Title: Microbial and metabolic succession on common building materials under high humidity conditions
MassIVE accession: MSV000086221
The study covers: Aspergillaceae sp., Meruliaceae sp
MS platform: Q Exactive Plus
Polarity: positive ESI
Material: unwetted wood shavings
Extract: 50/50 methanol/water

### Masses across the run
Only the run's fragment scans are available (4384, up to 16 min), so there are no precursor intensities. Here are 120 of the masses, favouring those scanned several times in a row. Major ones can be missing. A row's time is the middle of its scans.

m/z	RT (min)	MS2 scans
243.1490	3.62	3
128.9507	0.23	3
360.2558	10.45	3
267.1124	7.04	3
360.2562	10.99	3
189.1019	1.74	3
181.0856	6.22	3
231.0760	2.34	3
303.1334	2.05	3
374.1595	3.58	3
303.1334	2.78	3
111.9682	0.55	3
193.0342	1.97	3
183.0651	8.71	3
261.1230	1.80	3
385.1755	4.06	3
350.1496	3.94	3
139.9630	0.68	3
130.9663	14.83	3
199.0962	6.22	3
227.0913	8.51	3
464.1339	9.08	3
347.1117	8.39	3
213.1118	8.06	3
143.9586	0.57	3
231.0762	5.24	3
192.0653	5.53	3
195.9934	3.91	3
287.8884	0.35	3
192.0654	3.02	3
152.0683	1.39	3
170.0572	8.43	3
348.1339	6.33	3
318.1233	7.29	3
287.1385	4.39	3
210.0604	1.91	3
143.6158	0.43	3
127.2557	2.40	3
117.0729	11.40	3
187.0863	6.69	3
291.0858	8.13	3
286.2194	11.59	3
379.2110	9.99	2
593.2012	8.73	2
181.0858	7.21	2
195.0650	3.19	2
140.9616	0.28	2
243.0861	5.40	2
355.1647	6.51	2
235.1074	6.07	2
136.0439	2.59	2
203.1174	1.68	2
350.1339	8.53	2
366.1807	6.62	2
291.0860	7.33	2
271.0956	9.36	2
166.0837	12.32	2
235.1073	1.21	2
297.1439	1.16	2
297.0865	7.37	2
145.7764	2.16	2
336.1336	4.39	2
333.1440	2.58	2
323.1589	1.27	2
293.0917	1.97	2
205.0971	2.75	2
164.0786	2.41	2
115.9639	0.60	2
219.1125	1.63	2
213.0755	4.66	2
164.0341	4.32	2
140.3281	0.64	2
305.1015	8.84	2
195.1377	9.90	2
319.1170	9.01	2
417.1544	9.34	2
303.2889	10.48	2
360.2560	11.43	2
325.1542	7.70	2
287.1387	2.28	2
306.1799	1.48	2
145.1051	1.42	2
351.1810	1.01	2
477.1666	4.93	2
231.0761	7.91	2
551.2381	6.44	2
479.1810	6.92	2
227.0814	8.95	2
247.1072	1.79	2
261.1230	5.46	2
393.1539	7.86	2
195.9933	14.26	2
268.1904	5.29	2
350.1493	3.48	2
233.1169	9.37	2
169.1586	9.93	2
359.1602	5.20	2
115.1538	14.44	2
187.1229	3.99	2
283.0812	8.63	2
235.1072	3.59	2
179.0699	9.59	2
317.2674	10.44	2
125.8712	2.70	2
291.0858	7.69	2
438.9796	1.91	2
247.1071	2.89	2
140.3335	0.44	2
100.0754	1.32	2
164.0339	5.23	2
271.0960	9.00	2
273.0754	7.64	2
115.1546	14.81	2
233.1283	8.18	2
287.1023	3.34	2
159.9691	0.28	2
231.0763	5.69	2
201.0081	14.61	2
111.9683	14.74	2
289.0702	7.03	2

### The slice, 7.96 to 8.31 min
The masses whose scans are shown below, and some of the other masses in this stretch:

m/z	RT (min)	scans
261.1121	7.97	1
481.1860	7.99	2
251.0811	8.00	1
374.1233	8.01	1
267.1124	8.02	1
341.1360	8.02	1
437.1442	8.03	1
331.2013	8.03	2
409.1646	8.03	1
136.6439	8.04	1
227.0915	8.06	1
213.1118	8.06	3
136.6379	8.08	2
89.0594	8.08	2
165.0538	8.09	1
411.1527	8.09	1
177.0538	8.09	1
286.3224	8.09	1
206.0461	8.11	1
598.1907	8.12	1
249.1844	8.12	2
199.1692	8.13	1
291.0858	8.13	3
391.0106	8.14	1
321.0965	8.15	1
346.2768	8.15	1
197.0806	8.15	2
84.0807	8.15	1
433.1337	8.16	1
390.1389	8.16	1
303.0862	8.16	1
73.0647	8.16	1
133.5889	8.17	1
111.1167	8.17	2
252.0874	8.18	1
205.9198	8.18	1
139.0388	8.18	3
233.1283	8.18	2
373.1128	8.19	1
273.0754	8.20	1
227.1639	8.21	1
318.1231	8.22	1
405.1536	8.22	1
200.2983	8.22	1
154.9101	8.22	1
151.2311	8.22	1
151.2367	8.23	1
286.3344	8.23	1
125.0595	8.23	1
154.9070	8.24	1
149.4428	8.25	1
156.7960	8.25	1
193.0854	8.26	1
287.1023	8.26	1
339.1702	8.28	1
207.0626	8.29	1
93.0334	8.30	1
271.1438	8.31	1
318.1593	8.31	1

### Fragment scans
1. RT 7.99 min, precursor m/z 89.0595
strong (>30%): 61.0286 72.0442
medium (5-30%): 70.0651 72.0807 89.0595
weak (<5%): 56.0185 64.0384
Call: Mass differences fit C2H4 to 61.0286. Fragments with one fitting formula: 61.0286 C2H5O2+.

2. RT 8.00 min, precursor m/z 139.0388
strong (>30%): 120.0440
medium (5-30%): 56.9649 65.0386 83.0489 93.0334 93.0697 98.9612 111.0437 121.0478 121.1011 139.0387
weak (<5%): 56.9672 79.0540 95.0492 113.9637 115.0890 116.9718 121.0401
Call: Composition C7H7O3+; not identified further. Much of the strong signal is not assigned to this ion.

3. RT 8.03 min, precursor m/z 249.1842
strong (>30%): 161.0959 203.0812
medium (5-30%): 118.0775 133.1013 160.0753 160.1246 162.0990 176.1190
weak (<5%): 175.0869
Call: Composition C16H25O2+; not identified further. Possibly formed in the source.
Peak assignments: 118.0775 C9H10+•; 133.1013 C10H13+; 161.0959 C11H13O+

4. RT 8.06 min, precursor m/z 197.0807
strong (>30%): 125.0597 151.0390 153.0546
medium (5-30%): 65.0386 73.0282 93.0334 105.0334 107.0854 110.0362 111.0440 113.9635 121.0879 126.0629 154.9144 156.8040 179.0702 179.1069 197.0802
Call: [M+H]+ of C10H12O4; best candidate, uncertain: beta-Hydroxypropiovanillone, COc1cc(C(=O)CCO)ccc1O.
Candidates for C10H12O4 [M+H]+, with the chance of each: beta-Hydroxypropiovanillone, COc1cc(C(=O)CCO)ccc1O, p=61%; 2,4'-dihydroxy-3'-methoxypropiophenone, COc1cc(C(=O)C(C)O)ccc1O, p=3%; something else, p=36%
Peak assignments: 65.0386 C5H5+; 73.0282 C3H5O2+; 93.0334 C6H5O+; 105.0334 C7H5O+; 107.0854 C8H11+; 111.0440 C6H7O2+; 125.0597 C7H9O2+; 151.0390 C8H7O3+; 153.0546 C8H9O3+; 179.0702 C10H11O3+; 197.0802 C10H13O4+ precursor

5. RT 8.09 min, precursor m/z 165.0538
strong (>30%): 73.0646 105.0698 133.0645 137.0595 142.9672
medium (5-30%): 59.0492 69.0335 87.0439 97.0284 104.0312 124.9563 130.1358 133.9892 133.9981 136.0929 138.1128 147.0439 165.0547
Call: Ion formula probably C9H9O3+.

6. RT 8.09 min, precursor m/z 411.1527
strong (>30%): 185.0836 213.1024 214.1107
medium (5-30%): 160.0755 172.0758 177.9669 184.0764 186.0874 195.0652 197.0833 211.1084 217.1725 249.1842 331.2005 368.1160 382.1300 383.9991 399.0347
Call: Unassigned.

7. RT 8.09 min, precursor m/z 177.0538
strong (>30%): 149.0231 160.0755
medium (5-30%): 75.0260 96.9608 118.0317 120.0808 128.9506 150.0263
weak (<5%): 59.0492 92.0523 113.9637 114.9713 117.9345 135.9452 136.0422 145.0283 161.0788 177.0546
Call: Likely Monoethyl phthalate, CCOC(=O)c1ccccc1C(=O)O or a close isomer (C10H10O4, [M+H-H2O]+). Much of the strong signal is not assigned to this ion.

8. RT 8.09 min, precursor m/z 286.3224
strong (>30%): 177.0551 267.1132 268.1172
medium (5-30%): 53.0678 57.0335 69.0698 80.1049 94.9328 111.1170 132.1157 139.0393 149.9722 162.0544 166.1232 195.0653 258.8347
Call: Fragments with one fitting formula: 69.0698 C5H9+, 57.0335 C3H5O+.

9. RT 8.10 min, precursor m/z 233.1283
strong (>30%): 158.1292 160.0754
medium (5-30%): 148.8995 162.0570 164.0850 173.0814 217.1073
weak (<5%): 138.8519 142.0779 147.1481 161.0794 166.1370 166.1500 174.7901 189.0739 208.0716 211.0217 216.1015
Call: Ion C13H17N2O2+, likely [M+H]+ of C13H16N2O2; structure open.
Peak assignments: 160.0754 C10H10NO+

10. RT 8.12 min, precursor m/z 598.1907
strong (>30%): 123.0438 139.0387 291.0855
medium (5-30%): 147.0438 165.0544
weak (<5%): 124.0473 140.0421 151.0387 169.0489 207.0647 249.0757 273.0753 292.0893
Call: Ion C30H32NO12+, likely [M+NH4]+ of C30H28O12; structure open. Class: Flavonoids.
Candidates for C30H28O12 [M+NH4]+, with the chance of each: Gambiriin A1, Oc1cc(O)c(CC(O)C(c2ccc(O)c(O)c2)c2c(O)cc(O)c3c2OC(c2ccc(O)c(O)c2)C(O)C3)c(O)c1, p=22%; Gambiriin A3, Oc1cc(O)c(CC(O)C(c2ccc(O)c(O)c2)c2c(O)cc3c(c2O)CC(O)C(c2ccc(O)c(O)c2)O3)c(O)c1, p=9%; something else, p=69%
Peak assignments: 123.0438 C7H7O2+; 139.0387 C7H7O3+; 147.0438 C9H7O2+; 151.0387 C8H7O3+; 165.0544 C9H9O3+; 273.0753 C15H13O5+; 291.0855 C15H15O6+

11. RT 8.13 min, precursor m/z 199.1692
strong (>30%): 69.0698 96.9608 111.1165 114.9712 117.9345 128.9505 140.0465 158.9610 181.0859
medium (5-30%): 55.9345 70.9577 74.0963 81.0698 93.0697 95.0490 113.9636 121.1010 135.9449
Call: Ion C12H23O2+, likely [M+H]+ of C12H22O2; structure open. Much of the strong signal is not assigned to this ion.

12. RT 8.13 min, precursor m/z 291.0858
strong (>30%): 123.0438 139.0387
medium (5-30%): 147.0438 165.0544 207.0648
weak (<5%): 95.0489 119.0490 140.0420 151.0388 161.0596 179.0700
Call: C15H14O6, seen as [M+H]+. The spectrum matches epicatechin, Oc1cc(O)c2c(c1)OC(c1ccc(O)c(O)c1)C(O)C2 (MSI level 2). The isomer 3`,4,4`,5,7-Pentahydroxyflavan (Oc1cc(O)c2c(c1)OC(c1ccc(O)c(O)c1)CC2O) fits about as well.
Peak assignments: 95.0489 C6H7O+; 119.0490 C8H7O+; 123.0438 C7H7O2+; 139.0387 C7H7O3+; 147.0438 C9H7O2+; 151.0388 C8H7O3+; 161.0596 C10H9O2+; 165.0544 C9H9O3+; 179.0700 C10H11O3+; 207.0648 C11H11O4+

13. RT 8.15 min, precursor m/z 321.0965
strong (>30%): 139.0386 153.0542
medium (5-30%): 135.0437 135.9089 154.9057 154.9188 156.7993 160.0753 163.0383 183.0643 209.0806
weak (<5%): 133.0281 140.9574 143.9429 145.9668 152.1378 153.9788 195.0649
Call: [M+H]+ of C16H16O7; a weak lead is 4'-Methyl-epigallocatechin, COc1c(O)cc(C2Oc3cc(O)cc(O)c3CC2O)cc1O or something close to it. Class: Flavonoids.
Candidates for C16H16O7 [M+H]+, with the chance of each: 4'-Methyl-epigallocatechin, COc1c(O)cc(C2Oc3cc(O)cc(O)c3CC2O)cc1O, p=41%; COc1cc(C2Oc3cc(O)cc(O)c3CC2O)cc(O)c1O, p=6%; something else, p=53%
Peak assignments: 135.0437 C8H7O2+; 139.0386 C7H7O3+; 153.0542 C8H9O3+; 163.0383 C9H7O3+; 183.0643 C9H11O4+; 209.0806 C11H13O4+

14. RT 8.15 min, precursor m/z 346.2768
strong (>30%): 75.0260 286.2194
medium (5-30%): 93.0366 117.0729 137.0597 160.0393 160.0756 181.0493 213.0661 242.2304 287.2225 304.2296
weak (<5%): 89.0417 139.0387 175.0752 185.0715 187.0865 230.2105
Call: Candidate ion formulas, none certain: C19H40NO2S+, score 0.12. Mass differences fit C3H6 to 304.2296.

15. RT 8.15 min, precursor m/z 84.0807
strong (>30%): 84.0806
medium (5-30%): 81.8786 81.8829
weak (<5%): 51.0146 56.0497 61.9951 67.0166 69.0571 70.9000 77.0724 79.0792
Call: Ion C5H10N+, likely [M+H]+ of C5H9N; structure open.

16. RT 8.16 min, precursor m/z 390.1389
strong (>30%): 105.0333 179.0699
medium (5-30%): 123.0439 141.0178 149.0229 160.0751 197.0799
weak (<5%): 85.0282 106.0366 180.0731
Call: Ion C16H24NO10+, likely [M+NH4]+ of C16H20O10; structure open. Class: Organooxygen compounds.
Peak assignments: 85.0282 C4H5O2+; 105.0333 C7H5O+; 123.0439 C7H7O2+; 141.0178 C6H5O4+; 149.0229 C8H5O3+; 160.0751 C10H10NO+; 179.0699 C10H11O3+; 197.0799 C10H13O4+

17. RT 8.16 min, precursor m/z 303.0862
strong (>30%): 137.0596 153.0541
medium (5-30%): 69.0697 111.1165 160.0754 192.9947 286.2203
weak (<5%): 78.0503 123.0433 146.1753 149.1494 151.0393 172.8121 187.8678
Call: Ion formula probably C16H15O6+.
Candidates for C16H14O6 [M+H]+, with the chance of each: ferreirin, COc1ccc(C2COc3cc(O)cc(O)c3C2=O)c(O)c1, p=11%; COc1cc(C2COc3cc(O)ccc3C2=O)c(O)cc1O, p=6%; Isoferreirin, COc1cc(O)ccc1C1COc2cc(O)cc(O)c2C1=O, p=5%; something else, p=78%
Peak assignments: 69.0697 C5H9+; 123.0433 C7H7O2+; 137.0596 C8H9O2+; 151.0393 C8H7O3+; 153.0541 C8H9O3+

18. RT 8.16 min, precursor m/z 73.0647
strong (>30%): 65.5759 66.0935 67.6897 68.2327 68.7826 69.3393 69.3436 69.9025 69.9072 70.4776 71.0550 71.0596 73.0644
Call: Ion formula probably C4H9O+. Possibly formed in the source.

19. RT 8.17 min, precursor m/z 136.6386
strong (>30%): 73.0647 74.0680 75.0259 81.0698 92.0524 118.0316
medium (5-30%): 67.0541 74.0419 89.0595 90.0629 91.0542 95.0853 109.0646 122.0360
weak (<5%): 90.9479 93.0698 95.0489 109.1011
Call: No confident match or formula.

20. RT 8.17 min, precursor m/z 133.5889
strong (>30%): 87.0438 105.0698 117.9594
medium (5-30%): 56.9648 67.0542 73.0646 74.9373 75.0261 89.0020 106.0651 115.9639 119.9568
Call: Not annotated.

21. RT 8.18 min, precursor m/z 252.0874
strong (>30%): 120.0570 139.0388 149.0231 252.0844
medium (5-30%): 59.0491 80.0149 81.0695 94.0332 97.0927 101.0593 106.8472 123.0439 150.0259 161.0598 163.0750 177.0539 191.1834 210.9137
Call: Candidate ion formulas, none certain: C12H14NO5+, score 0.50. Mass differences fit C5H7NO3 to 123.0439. Fragments with one fitting formula: 139.0388 C7H7O3+, 123.0439 C7H7O2+, 81.0695 C6H9+, 59.0491 C3H7O+.

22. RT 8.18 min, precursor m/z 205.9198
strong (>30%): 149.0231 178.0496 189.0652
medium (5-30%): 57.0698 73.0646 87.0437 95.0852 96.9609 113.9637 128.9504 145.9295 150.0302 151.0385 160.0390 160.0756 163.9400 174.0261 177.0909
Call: No confident match or formula.

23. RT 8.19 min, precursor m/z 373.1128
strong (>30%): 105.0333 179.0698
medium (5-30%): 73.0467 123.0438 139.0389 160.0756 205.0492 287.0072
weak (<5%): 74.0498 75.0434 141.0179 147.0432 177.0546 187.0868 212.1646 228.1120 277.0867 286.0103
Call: Comes out with scan 16, and together they fit one molecule, C16H20O10, as [M+NH4]+ there and [M+H]+ here. [M+H]+ of C16H20O10; a weak lead is O=C(OCC(O)COC1OC(C(=O)O)C(O)C(O)C1O)c1ccccc1 or something close to it. Class: Organooxygen compounds.
Peak assignments: 105.0333 C7H5O+; 123.0438 C7H7O2+; 139.0389 C7H7O3+; 141.0179 C6H5O4+; 179.0698 C10H11O3+; 205.0492 C11H9O4+

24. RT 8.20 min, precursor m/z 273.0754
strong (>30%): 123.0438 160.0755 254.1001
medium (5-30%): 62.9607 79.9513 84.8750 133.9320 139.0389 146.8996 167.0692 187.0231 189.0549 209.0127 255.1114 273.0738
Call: Composition C15H13O5+; not identified further. This scan alone may not settle the call. Much of the strong signal is not assigned to this ion.

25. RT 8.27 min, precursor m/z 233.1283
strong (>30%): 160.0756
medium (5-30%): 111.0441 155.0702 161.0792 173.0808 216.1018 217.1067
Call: Ion C13H17N2O2+, likely [M+H]+ of C13H16N2O2; structure open. This scan alone may not settle the call.
Peak assignments: 111.0441 C6H7O2+; 160.0756 C10H10NO+; 216.1018 C13H14NO2+

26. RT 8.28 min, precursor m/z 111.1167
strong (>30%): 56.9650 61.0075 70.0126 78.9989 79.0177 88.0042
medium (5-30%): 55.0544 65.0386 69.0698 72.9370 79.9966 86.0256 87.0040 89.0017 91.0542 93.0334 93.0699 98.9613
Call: Ion formula probably C8H15+. Possibly formed in the source. Much of the strong signal is not assigned to this ion.

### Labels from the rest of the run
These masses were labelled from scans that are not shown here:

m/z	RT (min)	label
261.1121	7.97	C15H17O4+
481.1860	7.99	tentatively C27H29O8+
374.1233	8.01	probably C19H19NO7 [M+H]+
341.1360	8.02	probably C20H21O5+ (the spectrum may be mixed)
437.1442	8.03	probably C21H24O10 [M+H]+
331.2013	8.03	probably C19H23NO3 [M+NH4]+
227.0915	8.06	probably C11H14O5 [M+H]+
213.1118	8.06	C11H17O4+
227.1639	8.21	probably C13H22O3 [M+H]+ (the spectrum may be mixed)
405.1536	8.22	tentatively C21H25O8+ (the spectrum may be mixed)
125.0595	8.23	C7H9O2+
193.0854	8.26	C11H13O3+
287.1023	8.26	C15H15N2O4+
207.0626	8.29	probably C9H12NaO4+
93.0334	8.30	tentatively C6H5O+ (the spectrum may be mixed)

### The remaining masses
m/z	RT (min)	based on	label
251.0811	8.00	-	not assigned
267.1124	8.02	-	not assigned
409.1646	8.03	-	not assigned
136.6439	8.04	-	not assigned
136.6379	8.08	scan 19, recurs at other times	not assigned (perhaps background, or a peak's tail)
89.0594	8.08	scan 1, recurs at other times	not assigned (perhaps background, or a peak's tail)
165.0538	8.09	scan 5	tentatively C9H9O3+
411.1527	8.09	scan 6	not assigned
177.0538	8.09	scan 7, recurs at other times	likely Monoethyl phthalate or an isomer, C10H10O4 [M+H-H2O]+ (the spectrum may be mixed), usually a lab contaminant (perhaps background, or a peak's tail)
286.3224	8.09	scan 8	not assigned
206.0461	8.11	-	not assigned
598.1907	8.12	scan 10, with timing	probably [2M+NH4]+ of the molecule that gives 291.0858 (putatively epicatechin or an isomer)
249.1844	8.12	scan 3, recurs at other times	C16H25O2+ (perhaps background, or a peak's tail)
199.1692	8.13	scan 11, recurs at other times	probably C12H22O2 [M+H]+ (the spectrum may be mixed) (perhaps background, or a peak's tail)
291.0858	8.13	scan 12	putatively epicatechin or an isomer, C15H14O6 [M+H]+
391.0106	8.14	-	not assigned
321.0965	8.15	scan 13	tentatively 4'-Methyl-epigallocatechin or an isomer, C16H16O7 [M+H]+
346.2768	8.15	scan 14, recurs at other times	not assigned (perhaps background, or a peak's tail)
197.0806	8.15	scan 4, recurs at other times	tentatively beta-Hydroxypropiovanillone, C10H12O4 [M+H]+ (perhaps background, or a peak's tail)
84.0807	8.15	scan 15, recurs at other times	probably C5H9N [M+H]+ (perhaps background, or a peak's tail)
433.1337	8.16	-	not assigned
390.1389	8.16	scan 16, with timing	probably [M+NH4]+ of the molecule that gives 373.1128 (tentatively O=C(OCC(O)COC1OC(C(=O)O)C(O)C(O)C1O)c1ccccc1 or an isomer)
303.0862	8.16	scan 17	tentatively C16H15O6+
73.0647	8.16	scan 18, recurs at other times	tentatively C4H9O+ (perhaps background, or a peak's tail)
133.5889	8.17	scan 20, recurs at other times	not assigned (perhaps background, or a peak's tail)
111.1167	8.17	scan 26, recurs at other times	tentatively C8H15+ (the spectrum may be mixed) (perhaps background, or a peak's tail)
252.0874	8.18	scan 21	not assigned
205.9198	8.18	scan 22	not assigned
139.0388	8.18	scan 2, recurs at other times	probably C7H7O3+ (the spectrum may be mixed) (perhaps background, or a peak's tail)
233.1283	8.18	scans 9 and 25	probably C13H16N2O2 [M+H]+
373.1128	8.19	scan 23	tentatively O=C(OCC(O)COC1OC(C(=O)O)C(O)C(O)C1O)c1ccccc1 or an isomer, C16H20O10 [M+H]+
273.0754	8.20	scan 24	probably C15H13O5+ (the spectrum may be mixed)
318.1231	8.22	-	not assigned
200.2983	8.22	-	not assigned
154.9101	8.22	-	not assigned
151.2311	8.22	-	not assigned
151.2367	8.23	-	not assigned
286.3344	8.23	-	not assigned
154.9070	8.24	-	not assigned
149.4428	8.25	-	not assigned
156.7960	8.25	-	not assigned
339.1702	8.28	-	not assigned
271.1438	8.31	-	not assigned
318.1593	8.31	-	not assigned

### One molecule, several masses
- At 8.13 min, 2 masses probably come from one molecule, putatively epicatechin or an isomer (C15H14O6): 291.0858 [M+H]+ and 598.1907 [2M+NH4]+.
- At 8.19 min, 2 masses probably come from one molecule, tentatively O=C(OCC(O)COC1OC(C(=O)O)C(O)C(O)C1O)c1ccccc1 or an isomer (C16H20O10): 373.1128 [M+H]+ and 390.1389 [M+NH4]+.